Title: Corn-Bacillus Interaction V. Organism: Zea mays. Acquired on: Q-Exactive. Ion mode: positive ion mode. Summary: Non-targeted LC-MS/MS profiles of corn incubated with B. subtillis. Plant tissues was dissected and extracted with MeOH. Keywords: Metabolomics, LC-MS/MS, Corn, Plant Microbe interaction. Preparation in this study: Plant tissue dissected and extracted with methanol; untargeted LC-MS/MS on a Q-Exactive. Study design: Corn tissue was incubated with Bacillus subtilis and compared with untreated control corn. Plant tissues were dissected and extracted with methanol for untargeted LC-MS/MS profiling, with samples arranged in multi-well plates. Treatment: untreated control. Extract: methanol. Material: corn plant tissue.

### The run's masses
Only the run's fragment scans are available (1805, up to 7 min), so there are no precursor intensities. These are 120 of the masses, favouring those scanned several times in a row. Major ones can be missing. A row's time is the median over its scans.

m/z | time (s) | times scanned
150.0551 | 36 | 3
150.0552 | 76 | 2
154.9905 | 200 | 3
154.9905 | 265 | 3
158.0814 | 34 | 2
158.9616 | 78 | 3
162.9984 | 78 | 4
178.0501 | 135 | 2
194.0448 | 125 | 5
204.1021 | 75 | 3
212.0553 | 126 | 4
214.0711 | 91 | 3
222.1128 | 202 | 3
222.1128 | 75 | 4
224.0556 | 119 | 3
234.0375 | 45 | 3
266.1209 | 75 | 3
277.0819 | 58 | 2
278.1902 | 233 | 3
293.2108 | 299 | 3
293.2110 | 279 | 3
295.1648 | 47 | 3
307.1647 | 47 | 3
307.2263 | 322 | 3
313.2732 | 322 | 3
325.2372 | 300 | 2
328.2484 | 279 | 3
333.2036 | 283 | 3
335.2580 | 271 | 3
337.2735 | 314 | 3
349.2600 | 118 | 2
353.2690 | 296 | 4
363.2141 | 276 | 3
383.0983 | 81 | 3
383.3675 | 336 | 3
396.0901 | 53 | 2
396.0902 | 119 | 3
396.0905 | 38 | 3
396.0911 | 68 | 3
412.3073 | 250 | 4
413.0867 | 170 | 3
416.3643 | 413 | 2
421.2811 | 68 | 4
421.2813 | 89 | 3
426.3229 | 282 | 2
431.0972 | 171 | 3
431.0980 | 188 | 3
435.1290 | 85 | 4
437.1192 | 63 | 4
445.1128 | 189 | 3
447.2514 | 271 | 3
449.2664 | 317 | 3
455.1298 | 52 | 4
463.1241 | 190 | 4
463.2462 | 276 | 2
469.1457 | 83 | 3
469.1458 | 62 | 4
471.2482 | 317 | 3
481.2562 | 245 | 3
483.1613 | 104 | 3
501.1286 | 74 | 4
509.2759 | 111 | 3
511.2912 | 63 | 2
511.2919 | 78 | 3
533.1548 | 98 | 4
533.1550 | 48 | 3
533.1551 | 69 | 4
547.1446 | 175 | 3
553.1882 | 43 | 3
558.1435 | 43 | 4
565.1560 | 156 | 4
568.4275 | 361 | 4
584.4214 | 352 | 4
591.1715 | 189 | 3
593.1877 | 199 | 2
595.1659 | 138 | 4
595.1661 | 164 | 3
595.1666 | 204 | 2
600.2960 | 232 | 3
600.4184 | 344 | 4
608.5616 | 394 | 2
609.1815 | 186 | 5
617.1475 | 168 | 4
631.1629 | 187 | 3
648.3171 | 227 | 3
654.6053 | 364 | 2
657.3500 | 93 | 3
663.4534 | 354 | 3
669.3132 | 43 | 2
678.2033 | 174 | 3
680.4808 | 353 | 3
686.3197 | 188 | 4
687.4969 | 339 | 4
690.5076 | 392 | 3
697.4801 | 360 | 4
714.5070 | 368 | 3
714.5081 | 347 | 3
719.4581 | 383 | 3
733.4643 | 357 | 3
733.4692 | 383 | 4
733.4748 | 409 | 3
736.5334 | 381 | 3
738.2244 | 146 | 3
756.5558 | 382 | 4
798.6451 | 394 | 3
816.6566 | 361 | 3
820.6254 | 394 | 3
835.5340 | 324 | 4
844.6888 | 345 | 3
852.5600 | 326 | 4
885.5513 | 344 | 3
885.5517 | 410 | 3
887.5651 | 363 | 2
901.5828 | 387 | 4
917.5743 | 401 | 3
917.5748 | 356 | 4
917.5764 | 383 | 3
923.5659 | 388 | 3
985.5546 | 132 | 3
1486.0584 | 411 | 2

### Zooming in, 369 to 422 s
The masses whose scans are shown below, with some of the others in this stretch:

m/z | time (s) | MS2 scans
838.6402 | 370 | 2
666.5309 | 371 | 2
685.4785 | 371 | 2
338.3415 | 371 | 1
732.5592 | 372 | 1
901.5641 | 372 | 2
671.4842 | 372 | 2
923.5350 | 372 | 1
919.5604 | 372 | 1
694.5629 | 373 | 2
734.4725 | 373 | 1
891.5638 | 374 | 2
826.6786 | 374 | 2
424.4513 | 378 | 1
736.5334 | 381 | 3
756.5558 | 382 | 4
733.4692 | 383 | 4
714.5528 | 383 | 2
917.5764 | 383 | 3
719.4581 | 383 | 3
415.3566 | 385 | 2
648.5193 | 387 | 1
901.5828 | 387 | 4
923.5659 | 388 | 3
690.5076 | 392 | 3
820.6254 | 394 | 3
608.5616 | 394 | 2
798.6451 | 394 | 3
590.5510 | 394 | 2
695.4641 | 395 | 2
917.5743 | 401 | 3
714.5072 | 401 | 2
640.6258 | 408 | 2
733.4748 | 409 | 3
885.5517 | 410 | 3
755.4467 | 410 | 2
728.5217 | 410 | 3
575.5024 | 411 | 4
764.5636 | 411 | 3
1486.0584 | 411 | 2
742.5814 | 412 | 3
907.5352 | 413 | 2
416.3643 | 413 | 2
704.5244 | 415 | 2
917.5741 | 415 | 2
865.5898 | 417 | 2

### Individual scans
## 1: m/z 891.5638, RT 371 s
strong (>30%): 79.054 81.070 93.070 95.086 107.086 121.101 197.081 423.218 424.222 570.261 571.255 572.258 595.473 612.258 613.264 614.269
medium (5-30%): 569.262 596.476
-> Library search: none. No confident formula. Small ions: 121.101 C9H13+, 107.086 C8H11+, 95.086 C7H11+, 93.070 C7H9+, 81.070 C6H9+, 79.054 C6H7+.

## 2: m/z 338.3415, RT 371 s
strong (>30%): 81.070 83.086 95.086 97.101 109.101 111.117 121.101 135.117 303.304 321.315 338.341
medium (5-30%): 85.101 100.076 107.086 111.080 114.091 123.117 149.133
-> Ion C22H44NO+, likely [M+H]+ of C22H43NO; structure open. Confidence 0.98. Class: Fatty Acyls.
Fragment ions: 81.070 C6H9+; 83.086 C6H11+; 85.101 C6H13+; 95.086 C7H11+; 97.101 C7H13+; 100.076 C5H10NO+; 107.086 C8H11+; 109.101 C8H13+; 111.080 C7H11O+; 111.117 C8H15+; 114.091 C6H12NO+; 121.101 C9H13+; 123.117 C9H15+; 135.117 C10H15+; 149.133 C11H17+; 303.304 C22H39+ (loss of H2O + NH3); 321.315 C22H41O+ (loss of NH3); 338.341 C22H44NO+ (precursor)

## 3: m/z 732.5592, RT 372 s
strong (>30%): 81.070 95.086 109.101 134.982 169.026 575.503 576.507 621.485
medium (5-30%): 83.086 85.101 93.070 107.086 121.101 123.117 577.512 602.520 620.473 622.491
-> Best ion formula, uncertain: C40H79NO8P+. Confidence 0.76.
Fragment ions: 81.070 C6H9+; 83.086 C6H11+; 85.101 C6H13+; 93.070 C7H9+; 95.086 C7H11+; 107.086 C8H11+; 109.101 C8H13+; 121.101 C9H13+; 123.117 C9H15+; 169.026 C4H10O5P+; 575.503 C37H67O4+; 621.485 C34H70O7P+

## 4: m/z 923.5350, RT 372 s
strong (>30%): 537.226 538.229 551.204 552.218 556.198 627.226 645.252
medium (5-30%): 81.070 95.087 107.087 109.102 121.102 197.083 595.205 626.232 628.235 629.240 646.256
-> Best ion formula, uncertain: C55H72N4NaO7+. This ion alone may not settle the call. Confidence 0.65.
Fragment ions: 81.070 C6H9+; 109.102 C8H13+; 121.102 C9H13+; 552.218 C37H30NO4+; 595.205 C35H30N3NaO5+•; 627.226 C37H34NNaO7+•; 628.235 C39H34NO7+

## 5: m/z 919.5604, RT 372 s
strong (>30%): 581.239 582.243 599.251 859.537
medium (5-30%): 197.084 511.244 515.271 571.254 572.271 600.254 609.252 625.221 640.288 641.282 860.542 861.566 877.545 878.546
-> Best ion formula, uncertain: C55H75N4O8+. A better scan would help confirm this. Confidence 0.70.
Fragment ions: 197.084 C13H11NO+•; 511.244 C28H35N2O7+; 515.271 C35H35N2O2+; 571.254 C32H35N4O6+; 581.239 C33H33N4O6+; 599.251 C33H35N4O7+; 640.288 C38H42NO8+; 859.537 C53H71N4O6+ (loss of C2H4O2); 877.545 C53H73N4O7+ (loss of C2H2O); 878.546 C54H74N2O8+•

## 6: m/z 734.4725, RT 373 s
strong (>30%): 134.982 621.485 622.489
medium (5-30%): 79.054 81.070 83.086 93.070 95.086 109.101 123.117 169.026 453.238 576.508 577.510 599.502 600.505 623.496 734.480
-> Best ion formula, uncertain: C39H70NNaO8P+. This ion alone may not settle the call.

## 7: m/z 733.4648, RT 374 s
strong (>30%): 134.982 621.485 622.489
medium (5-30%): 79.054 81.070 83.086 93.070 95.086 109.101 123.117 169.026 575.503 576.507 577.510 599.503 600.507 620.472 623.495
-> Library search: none. No confident formula. Small ions: 123.117 C9H15+, 109.101 C8H13+, 95.086 C7H11+, 93.070 C7H9+, 83.086 C6H11+, 81.070 C6H9+, 79.054 C6H7+.

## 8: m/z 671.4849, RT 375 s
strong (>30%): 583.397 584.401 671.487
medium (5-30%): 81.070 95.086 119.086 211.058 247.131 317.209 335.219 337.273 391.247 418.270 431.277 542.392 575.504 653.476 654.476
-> Best ion formula, uncertain: C39H68NaO7+.
Fragment ions: 81.070 C6H9+; 95.086 C7H11+; 119.086 C9H11+; 211.058 C8H12NaO5+; 247.131 C13H20NaO3+; 317.209 C18H30NaO3+; 335.219 C18H32NaO4+; 542.392 C32H55NaO5+•; 583.397 C34H56NaO6+ (loss of C5H12O); 653.476 C39H66NaO6+ (loss of H2O); 671.487 C39H68NaO7+ (precursor)

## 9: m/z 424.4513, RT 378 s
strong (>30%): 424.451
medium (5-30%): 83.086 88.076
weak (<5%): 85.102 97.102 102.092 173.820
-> The ion is C28H58NO+. Confidence 0.94.
Fragment ions: 83.086 C6H11+; 85.102 C6H13+; 88.076 C4H10NO+; 97.102 C7H13+; 424.451 C28H58NO+ (precursor)
Structure candidates for C28H57NO [M+H]+, most likely first: octacosanamide, CCCCCCCCCCCCCCCCCCCCCCCCCCCC(N)=O (0.46); none of these (0.54)

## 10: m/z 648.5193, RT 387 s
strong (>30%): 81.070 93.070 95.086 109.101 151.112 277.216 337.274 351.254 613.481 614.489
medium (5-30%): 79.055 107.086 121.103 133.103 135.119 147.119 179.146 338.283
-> The ion is C39H70NO6+. Confidence 0.96.
Fragment ions: 79.055 C6H7+; 81.070 C6H9+; 93.070 C7H9+; 95.086 C7H11+; 107.086 C8H11+; 109.101 C8H13+; 151.112 C10H15O+; 277.216 C18H29O2+; 337.274 C21H37O3+; 338.283 C24H36N+; 351.254 C21H35O4+; 613.481 C39H65O5+ (loss of H2O + NH3); 614.489 C39H66O5+•

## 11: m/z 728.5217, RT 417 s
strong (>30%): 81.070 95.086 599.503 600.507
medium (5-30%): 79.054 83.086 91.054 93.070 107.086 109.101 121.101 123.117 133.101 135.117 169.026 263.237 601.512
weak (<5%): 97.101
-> Likely CCCCCC=CCC=CCCCCCCCC(=O)OCC(COP(=O)(O)OC)OC(=O)CCCCCCCC=CCC=CCCCCC or a close isomer (C40H71O8P, [M+NH4]+). Confidence 0.72.
Fragment ions: 79.054 C6H7+; 81.070 C6H9+; 83.086 C6H11+; 91.054 C7H7+; 93.070 C7H9+; 95.086 C7H11+; 97.101 C7H13+; 107.086 C8H11+; 109.101 C8H13+; 121.101 C9H13+; 123.117 C9H15+; 133.101 C10H13+; 135.117 C10H15+; 169.026 C4H10O5P+; 263.237 C18H31O+; 599.503 C39H67O4+

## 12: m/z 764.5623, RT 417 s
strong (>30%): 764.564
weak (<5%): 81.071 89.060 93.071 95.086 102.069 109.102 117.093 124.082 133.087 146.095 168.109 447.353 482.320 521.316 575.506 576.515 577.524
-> A weak lead: HexCer 36:2;O3, C42H79NO9, [M+Na]+. A better scan would help confirm this. Confidence 0.65.
Fragment ions: 81.071 C6H9+; 93.071 C7H9+; 95.086 C7H11+; 109.102 C8H13+; 146.095 C8H13NNa+; 576.515 C40H66NO+; 577.524 C40H67NO+•; 764.564 C42H79NNaO9+ (precursor)

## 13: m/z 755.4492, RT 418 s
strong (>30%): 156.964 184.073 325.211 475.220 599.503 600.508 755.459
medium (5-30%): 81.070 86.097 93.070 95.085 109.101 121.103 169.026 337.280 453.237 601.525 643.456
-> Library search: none. No confident formula. Small ions: 109.101 C8H13+, 95.085 C7H11+, 93.070 C7H9+, 86.097 C5H12N+, 81.070 C6H9+.

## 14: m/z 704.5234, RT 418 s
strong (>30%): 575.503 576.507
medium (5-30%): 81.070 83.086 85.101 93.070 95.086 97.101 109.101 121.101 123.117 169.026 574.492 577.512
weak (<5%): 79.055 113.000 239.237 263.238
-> Ion C38H75NO8P+, likely [M+NH4]+ of C38H71O8P; structure open. Confidence 0.97. Class: Glycerophospholipids.
Fragment ions: 79.055 C6H7+; 81.070 C6H9+; 83.086 C6H11+; 85.101 C6H13+; 93.070 C7H9+; 95.086 C7H11+; 97.101 C7H13+; 109.101 C8H13+; 121.101 C9H13+; 123.117 C9H15+; 169.026 C4H10O5P+; 239.237 C16H31O+; 575.503 C37H67O4+

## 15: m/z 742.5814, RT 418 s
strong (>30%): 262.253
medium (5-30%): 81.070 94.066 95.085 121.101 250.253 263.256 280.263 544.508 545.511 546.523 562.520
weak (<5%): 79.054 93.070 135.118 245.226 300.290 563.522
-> Elutes with scan 12, and together they fit one molecule, C42H79NO9, as [M+Na]+ there and [M+H]+ here. Lipid HexCer 36:2;O3 (C42H79NO9, [M+H]+); chains and positions are not fixed. Confidence 0.97.
Fragment ions: 79.054 C6H7+; 81.070 C6H9+; 93.070 C7H9+; 94.066 C6H8N+; 95.085 C7H11+; 121.101 C9H13+; 245.226 C18H29+; 250.253 C17H32N+; 262.253 C18H32N+; 280.263 C18H34NO+; 300.290 C18H38NO2+; 544.508 C36H66NO2+; 545.511 C33H69O5+; 546.523 C36H68NO2+; 562.520 C36H68NO3+

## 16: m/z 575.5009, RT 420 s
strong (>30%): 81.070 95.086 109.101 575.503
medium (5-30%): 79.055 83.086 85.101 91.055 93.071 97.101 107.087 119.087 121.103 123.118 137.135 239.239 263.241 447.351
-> Best ion formula, uncertain: C37H67O4+. This spectrum alone may not be enough to confirm it. Confidence 0.55.
Fragment ions: 79.055 C6H7+; 81.070 C6H9+; 83.086 C6H11+; 85.101 C6H13+; 91.055 C7H7+; 93.071 C7H9+; 95.086 C7H11+; 97.101 C7H13+; 109.101 C8H13+; 575.503 C37H67O4+ (precursor)

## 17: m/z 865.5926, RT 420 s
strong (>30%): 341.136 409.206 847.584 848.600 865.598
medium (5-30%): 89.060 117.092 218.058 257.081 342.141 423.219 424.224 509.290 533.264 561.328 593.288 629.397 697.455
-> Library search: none. No confident formula. Precursor loses H2O to 847.584. Small ions: 89.060 C4H9O2+.

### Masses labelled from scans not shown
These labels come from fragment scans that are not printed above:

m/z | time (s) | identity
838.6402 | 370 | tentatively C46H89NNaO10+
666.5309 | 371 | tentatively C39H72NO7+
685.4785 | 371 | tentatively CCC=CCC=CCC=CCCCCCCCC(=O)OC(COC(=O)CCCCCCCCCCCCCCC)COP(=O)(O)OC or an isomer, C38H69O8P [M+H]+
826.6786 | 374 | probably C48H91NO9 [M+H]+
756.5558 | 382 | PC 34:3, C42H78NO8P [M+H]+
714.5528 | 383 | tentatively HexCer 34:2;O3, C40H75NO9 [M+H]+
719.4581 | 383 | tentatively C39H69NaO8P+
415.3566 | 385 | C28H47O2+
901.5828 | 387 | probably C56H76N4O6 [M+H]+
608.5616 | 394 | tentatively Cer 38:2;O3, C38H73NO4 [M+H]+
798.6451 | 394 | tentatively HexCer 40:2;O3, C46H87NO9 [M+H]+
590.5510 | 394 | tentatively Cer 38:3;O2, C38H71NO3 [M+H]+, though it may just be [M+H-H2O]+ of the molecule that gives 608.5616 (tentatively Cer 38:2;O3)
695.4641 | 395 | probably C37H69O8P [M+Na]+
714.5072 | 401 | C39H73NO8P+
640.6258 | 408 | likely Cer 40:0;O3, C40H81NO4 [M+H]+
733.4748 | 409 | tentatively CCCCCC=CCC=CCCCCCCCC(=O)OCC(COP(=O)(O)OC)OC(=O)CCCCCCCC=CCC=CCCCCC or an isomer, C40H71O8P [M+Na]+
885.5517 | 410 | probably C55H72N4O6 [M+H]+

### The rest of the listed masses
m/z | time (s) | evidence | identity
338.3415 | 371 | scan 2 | probably C22H43NO [M+H]+
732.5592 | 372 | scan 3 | tentatively C40H79NO8P+
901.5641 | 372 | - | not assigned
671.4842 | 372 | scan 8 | tentatively C39H68NaO7+
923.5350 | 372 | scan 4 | tentatively C55H72N4NaO7+
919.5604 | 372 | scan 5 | tentatively C55H75N4O8+
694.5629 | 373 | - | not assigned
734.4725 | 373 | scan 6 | tentatively C39H70NNaO8P+
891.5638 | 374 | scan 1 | not assigned
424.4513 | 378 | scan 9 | C28H58NO+
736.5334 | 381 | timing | probably [M+Na]+ of the molecule that gives 714.5528 (tentatively HexCer 34:2;O3)
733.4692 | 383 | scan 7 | not assigned
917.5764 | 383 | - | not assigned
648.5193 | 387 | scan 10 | C39H70NO6+
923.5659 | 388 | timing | probably [M+Na]+ of the molecule that gives 901.5828 (C56H76N4O6)
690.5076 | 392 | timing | probably [M+NH4]+ of the molecule that gives 695.4641 (C37H69O8P)
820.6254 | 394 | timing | probably [M+Na]+ of the molecule that gives 798.6451 (tentatively HexCer 40:2;O3)
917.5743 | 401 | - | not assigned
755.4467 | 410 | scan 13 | not assigned
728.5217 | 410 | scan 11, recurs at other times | likely CCCCCC=CCC=CCCCCCCCC(=O)OCC(COP(=O)(O)OC)OC(=O)CCCCCCCC=CCC=CCCCCC or an isomer, C40H71O8P [M+NH4]+ (perhaps background, or a peak's tail)
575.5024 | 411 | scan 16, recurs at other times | tentatively C37H67O4+ (perhaps background, or a peak's tail)
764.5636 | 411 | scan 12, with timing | probably [M+Na]+ of the molecule that gives 742.5814 (HexCer 36:2;O3)
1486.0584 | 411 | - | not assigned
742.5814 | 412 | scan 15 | HexCer 36:2;O3, C42H79NO9 [M+H]+
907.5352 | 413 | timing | probably [M+Na]+ of the molecule that gives 885.5517 (C55H72N4O6)
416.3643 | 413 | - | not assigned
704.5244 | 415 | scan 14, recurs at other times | probably C38H71O8P [M+NH4]+ (perhaps background, or a peak's tail)
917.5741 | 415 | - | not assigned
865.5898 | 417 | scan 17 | not assigned

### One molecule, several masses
- At 383 s, 2 masses probably come from one molecule, tentatively HexCer 34:2;O3 (C40H75NO9): 714.5528 [M+H]+ and 736.5334 [M+Na]+.
- At 387 s, 2 masses probably come from one molecule, C56H76N4O6: 901.5828 [M+H]+ and 923.5659 [M+Na]+.
- At 394 s, 2 masses probably come from one molecule, tentatively HexCer 40:2;O3 (C46H87NO9): 798.6451 [M+H]+ and 820.6254 [M+Na]+.
- At 395 s, 2 masses probably come from one molecule, C37H69O8P: 695.4641 [M+Na]+ and 690.5076 [M+NH4]+.
- At 410 s, 2 masses probably come from one molecule, C55H72N4O6: 885.5517 [M+H]+ and 907.5352 [M+Na]+.
- At 412 s, 2 masses probably come from one molecule, HexCer 36:2;O3 (C42H79NO9): 742.5814 [M+H]+ and 764.5636 [M+Na]+.